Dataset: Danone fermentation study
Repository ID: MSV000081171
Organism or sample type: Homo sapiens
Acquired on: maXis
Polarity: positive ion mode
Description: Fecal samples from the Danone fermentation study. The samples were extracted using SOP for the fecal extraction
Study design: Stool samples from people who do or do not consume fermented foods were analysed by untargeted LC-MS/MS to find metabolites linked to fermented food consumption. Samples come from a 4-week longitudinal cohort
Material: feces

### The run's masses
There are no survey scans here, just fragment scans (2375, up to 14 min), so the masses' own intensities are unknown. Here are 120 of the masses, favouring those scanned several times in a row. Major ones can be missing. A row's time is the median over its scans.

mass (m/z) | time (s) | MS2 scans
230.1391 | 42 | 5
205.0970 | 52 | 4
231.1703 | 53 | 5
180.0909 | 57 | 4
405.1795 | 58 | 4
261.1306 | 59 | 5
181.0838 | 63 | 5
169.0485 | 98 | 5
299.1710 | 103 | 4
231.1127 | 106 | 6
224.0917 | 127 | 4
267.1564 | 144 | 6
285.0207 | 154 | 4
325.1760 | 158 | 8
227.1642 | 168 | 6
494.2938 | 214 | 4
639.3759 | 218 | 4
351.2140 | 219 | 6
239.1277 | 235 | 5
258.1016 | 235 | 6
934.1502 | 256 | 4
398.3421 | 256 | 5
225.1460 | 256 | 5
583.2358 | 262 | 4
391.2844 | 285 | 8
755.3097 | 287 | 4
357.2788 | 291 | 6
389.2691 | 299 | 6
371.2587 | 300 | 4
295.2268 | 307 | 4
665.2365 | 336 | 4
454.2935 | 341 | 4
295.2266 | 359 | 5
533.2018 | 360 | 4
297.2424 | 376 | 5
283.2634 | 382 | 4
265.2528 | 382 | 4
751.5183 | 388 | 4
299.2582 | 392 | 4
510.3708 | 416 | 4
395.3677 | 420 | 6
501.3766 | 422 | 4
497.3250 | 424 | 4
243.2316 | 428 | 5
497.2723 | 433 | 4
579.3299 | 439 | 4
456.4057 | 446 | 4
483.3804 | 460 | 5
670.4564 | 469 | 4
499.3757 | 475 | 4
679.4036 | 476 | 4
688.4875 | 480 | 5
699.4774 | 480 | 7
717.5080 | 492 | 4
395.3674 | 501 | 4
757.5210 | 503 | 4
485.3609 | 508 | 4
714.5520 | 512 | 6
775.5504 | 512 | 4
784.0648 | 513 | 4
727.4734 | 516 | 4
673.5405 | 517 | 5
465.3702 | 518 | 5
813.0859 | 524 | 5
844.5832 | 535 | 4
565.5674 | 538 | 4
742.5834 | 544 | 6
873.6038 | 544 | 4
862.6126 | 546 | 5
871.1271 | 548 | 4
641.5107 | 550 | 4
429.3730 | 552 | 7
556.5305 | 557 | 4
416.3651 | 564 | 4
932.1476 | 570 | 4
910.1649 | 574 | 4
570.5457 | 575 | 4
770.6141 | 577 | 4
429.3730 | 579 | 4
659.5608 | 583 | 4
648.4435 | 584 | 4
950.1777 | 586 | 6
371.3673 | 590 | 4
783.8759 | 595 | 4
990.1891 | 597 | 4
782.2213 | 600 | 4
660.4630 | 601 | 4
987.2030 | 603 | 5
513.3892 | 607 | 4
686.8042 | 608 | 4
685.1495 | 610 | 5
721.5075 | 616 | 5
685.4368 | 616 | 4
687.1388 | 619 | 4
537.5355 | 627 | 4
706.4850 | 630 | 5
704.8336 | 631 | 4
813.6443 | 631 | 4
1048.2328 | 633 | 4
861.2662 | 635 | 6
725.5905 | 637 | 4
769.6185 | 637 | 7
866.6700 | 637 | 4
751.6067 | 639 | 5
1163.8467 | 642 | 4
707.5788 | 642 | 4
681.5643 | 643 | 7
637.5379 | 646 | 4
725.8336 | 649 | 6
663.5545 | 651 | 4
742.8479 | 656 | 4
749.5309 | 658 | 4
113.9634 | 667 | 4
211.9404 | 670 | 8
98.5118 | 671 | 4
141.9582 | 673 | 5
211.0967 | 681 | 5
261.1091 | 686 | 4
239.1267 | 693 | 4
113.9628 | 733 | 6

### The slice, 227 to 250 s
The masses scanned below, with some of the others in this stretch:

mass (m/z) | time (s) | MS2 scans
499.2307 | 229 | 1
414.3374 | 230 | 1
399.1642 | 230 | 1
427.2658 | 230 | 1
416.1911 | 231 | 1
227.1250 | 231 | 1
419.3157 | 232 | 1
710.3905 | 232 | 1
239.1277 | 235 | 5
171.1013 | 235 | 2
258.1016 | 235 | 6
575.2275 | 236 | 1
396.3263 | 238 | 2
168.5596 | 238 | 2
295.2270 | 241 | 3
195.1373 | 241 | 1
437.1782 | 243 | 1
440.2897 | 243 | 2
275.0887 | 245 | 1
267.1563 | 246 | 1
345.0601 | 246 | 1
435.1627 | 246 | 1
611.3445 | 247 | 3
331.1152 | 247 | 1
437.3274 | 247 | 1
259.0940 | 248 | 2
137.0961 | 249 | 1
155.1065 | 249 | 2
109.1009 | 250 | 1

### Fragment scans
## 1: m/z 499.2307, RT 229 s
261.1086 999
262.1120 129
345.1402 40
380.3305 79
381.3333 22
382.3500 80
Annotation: Ion formula probably C26H36NaO8+. A better scan would help confirm this. (p = 0.80).
Peak formulas, by exact mass: 261.1086 C13H18NaO4+

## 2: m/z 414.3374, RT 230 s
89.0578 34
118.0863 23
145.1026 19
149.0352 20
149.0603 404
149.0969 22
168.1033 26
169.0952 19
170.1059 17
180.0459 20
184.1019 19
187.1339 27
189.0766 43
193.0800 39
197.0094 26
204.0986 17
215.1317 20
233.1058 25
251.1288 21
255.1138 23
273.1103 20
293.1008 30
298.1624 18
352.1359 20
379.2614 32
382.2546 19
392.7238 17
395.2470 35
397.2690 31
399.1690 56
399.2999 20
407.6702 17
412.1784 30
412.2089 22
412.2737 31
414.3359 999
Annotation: Ion formula probably C27H44NO2+. A better scan would help confirm this. (p = 0.88).
Peak formulas, by exact mass: 118.0863 C5H12NO2+ | 149.0603 C9H9O2+ | 149.0969 C10H13O+ | 414.3359 C27H44NO2+ precursor

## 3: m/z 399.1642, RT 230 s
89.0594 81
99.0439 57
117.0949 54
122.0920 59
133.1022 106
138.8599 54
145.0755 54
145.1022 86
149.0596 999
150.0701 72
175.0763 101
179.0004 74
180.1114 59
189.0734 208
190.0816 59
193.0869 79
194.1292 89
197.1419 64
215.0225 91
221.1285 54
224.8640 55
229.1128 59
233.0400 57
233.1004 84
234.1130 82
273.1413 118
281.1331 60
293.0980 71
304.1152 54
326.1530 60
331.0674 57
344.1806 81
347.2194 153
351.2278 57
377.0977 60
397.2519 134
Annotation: Ion formula probably C19H27O9+. A better scan would help confirm this. (p = 0.81).
Peak formulas, by exact mass: 89.0594 C4H9O2+ | 99.0439 C5H7O2+ | 149.0596 C9H9O2+

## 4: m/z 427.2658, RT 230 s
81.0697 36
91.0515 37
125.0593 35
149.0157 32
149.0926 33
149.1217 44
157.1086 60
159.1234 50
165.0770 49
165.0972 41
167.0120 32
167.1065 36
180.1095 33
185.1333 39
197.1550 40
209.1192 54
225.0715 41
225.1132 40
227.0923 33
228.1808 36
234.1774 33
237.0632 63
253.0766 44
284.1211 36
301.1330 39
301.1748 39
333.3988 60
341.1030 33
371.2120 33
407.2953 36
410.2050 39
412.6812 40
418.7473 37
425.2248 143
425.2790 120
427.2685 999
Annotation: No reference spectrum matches. No confident formula. By mass alone: 159.1234 C6H15N4O+, 125.0593 C7H9O2+, 81.0697 C6H9+.

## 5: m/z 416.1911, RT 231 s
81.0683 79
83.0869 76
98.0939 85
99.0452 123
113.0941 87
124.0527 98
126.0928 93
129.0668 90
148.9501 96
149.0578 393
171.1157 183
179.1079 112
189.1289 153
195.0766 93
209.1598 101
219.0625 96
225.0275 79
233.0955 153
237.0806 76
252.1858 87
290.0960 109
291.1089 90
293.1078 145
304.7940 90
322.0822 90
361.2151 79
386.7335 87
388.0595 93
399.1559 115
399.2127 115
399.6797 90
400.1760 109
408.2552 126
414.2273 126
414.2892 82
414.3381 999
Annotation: Ion formula probably C20H26N5O5+. A better scan would help confirm this.

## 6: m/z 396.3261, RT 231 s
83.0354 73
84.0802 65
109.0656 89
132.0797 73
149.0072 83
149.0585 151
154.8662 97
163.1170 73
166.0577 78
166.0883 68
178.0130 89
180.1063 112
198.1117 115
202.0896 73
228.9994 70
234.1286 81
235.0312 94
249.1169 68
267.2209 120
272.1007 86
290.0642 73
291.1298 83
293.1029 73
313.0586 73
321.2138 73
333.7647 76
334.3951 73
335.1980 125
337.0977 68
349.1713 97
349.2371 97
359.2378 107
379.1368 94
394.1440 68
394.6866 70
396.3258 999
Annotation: Ion formula probably C27H42NO+. Another ion of the same compound would help confirm this.

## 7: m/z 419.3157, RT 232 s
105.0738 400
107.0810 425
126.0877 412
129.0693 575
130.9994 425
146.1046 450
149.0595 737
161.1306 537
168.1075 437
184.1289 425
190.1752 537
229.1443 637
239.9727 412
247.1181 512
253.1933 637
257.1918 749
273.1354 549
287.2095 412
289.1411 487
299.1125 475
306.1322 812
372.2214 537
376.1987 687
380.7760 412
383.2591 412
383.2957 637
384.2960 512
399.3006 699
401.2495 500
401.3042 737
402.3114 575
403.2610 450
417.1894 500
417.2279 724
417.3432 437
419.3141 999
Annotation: Ion formula probably C26H43O4+. Some main peaks are unassigned, so the spectrum may be mixed.

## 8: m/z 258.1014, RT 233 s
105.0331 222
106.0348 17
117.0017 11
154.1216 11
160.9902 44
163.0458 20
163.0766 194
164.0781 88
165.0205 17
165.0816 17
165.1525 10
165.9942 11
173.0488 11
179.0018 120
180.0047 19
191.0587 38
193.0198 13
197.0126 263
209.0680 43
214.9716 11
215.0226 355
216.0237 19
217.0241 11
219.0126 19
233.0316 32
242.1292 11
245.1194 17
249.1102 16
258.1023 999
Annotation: Likely calcium adduct ion: CaC10H20NO4+. (p = 0.52)

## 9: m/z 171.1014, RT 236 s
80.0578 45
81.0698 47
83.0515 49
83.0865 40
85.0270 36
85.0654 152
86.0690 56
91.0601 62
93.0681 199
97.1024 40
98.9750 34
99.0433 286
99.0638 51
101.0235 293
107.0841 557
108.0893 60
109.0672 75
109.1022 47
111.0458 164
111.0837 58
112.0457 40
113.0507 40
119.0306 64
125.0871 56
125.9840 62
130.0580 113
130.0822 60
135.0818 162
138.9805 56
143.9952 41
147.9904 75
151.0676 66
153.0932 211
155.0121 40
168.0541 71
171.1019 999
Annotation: Ion formula C9H15O3+; adduct and structure open.

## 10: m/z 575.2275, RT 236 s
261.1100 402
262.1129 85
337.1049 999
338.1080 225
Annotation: Ion formula probably C31H36NaO9+. (p = 0.60).
Peak formulas, by exact mass: 261.1100 C13H18NaO4+ | 337.1049 C18H18NaO5+

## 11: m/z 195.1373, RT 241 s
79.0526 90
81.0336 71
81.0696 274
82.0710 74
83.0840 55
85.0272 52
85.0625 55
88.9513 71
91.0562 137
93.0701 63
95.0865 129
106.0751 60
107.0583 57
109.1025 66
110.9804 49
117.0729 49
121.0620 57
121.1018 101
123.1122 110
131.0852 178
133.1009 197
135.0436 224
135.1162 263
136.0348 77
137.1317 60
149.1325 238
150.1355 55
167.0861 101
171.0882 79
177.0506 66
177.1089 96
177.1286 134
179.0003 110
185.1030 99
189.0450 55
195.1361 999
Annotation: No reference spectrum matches. Candidate ion formulas, none certain: C12H19O2+ 0.66. Assuming C12H19O2+: assigned product ions: 149.1325 C11H17+, 137.1317 C10H17+, 135.1162 C10H15+, 133.1009 C10H13+, 131.0852 C10H11+, 121.1018 C9H13+, 93.0701 C7H9+, 81.0696 C6H9+, 81.0336 C5H5O+. Neutral losses: CH2O2 to 149.1325, C2H4O2 to 135.1162.

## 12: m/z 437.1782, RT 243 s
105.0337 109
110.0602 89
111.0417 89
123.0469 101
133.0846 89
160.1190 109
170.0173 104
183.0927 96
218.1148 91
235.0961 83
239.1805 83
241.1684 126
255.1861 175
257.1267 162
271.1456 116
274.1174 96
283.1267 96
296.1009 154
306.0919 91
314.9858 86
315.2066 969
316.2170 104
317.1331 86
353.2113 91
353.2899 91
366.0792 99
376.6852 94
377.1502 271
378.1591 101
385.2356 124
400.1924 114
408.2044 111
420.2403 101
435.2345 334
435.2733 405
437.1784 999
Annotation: Ion formula probably C20H30NaO9+. A better scan would help confirm this. Some main peaks are unassigned, so the spectrum may be mixed.

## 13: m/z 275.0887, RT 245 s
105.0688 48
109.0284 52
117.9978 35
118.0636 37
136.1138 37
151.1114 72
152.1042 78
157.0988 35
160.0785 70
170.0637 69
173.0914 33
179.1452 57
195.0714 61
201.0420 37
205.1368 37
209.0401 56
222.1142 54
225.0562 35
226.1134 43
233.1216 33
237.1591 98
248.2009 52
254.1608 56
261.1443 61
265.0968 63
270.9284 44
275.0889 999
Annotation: Ion formula probably C13H16NaO5+. Another ion of the same compound would help confirm this.

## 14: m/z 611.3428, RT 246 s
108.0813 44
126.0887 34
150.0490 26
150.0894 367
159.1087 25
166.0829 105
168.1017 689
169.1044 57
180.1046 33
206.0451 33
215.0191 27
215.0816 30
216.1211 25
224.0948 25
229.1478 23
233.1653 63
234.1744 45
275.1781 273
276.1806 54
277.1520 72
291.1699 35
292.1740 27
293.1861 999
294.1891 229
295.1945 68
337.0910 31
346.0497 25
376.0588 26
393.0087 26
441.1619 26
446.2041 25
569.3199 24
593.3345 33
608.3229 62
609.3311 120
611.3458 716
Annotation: Likely formula C33H46N4O7 ([M+H]+, ion C33H47N4O7+). (p = 0.79). Class: Tetrapyrroles and derivatives. A better scan would help confirm this.
Peak formulas, by exact mass: 108.0813 C7H10N+ | 166.0829 C4H12N3O4+ | 168.1017 C9H14NO2+ | 233.1653 C14H21N2O+ | 275.1781 C21H23+ | 293.1861 C16H25N2O3+ | 611.3458 C33H47N4O7+ precursor

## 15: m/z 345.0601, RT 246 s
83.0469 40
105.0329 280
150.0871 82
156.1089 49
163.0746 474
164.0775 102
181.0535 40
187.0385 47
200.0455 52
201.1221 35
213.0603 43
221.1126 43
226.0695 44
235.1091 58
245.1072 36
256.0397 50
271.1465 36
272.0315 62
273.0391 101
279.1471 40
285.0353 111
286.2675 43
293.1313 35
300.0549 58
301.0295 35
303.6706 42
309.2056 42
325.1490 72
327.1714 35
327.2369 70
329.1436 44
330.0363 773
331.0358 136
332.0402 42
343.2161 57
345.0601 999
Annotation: Ion formula probably C17H13O8+. (p = 0.86).
Peak formulas, by exact mass: 105.0329 C7H5O+ | 187.0385 C11H7O3+ | 273.0391 C14H9O6+ loss of C3H4O2 | 330.0363 C16H10O8+• | 345.0601 C17H13O8+ precursor
Possible structures for C17H12O8 [M+H]+ (probability): 7% COc1cc2c(=O)oc3c(OC)c(O)cc4c(=O)oc(c1OC)c2c34 | 4% 5,3',4'-Trihydroxy-3-methoxy-6,7-methylenedioxyflavone, COc1c(-c2ccc(O)c(O)c2)oc2cc3c(c(O)c2c1=O)OCO3 | 89% something else

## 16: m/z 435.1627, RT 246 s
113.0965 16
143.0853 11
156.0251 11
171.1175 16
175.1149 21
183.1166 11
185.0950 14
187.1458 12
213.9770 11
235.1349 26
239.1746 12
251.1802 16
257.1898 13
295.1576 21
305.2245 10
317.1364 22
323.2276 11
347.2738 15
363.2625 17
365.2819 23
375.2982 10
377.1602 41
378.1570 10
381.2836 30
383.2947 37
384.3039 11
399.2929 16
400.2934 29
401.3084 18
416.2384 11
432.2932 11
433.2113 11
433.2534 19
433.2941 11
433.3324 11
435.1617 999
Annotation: Ion formula probably C20H28NaO9+. A better scan would help confirm this.

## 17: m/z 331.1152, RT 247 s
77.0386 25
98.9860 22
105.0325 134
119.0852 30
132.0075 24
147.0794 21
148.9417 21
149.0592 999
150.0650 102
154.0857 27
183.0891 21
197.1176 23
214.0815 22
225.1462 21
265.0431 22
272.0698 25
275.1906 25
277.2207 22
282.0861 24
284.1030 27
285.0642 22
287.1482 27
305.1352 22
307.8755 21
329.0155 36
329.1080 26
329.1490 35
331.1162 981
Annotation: Likely formula C16H20O6 ([M+Na]+, ion C16H20NaO6+). (p = 0.79).
Peak formulas, by exact mass: 105.0325 C7H5O+ | 149.0592 C9H9O2+ | 331.1162 C16H20NaO6+ precursor
Possible structures for C16H20O6 [M+Na]+ (probability): 9% 2-[2-(2-prop-2-enoyloxyethoxy)ethoxy]ethyl benzoate, C=CC(=O)OCCOCCOCCOC(=O)c1ccccc1 | 8% CCOC(=O)CC1(C2(c3ccccc3)OCCO2)OCCO1 | 83% something else

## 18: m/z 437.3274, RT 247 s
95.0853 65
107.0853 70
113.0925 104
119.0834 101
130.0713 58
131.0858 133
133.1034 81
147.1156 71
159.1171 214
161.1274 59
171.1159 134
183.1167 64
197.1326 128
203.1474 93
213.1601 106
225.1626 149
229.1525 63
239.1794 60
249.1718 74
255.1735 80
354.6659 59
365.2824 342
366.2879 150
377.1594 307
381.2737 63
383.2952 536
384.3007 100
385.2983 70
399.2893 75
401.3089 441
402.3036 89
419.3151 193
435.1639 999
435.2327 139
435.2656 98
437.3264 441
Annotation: Ion formula probably C26H45O5+. A better scan would help confirm this.

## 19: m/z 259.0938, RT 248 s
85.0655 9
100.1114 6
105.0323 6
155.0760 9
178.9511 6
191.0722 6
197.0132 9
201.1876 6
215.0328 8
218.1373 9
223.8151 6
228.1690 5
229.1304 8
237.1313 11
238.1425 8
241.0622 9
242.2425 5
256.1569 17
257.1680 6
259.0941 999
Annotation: Ion formula probably C13H16NaO4+. A better scan would help confirm this.

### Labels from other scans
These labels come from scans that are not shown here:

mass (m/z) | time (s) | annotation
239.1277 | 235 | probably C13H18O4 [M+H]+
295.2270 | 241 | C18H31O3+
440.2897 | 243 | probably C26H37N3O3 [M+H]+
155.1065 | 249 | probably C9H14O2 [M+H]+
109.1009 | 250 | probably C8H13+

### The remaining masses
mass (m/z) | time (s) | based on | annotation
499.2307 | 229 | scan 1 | tentatively C26H36NaO8+
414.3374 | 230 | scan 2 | tentatively C27H44NO2+
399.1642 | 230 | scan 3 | tentatively C19H27O9+
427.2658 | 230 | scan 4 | unlabelled
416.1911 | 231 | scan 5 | tentatively C20H26N5O5+
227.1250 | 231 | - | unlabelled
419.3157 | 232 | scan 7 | tentatively C26H43O4+ (the spectrum may be mixed)
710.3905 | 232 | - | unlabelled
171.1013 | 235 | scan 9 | probably C9H15O3+
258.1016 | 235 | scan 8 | probably a calcium adduct ion
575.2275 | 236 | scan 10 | tentatively C31H36NaO9+
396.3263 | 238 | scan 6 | tentatively C27H42NO+
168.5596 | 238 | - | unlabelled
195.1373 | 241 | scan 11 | unlabelled
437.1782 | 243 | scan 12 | tentatively C20H30NaO9+ (the spectrum may be mixed)
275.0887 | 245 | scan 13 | tentatively C13H16NaO5+
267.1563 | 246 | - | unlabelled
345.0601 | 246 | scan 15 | tentatively C17H13O8+
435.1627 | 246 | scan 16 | tentatively C20H28NaO9+
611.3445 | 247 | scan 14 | probably C33H46N4O7 [M+H]+
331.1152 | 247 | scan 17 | probably C16H20O6 [M+Na]+
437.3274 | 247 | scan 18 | tentatively C26H45O5+
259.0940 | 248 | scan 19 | tentatively C13H16NaO4+
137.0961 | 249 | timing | probably [M+H-H2O]+ of the molecule that gives 155.1065 (C9H14O2)

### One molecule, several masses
- At 249 s, 2 masses probably come from one molecule, C9H14O2: 155.1065 [M+H]+ and 137.0961 [M+H-H2O]+.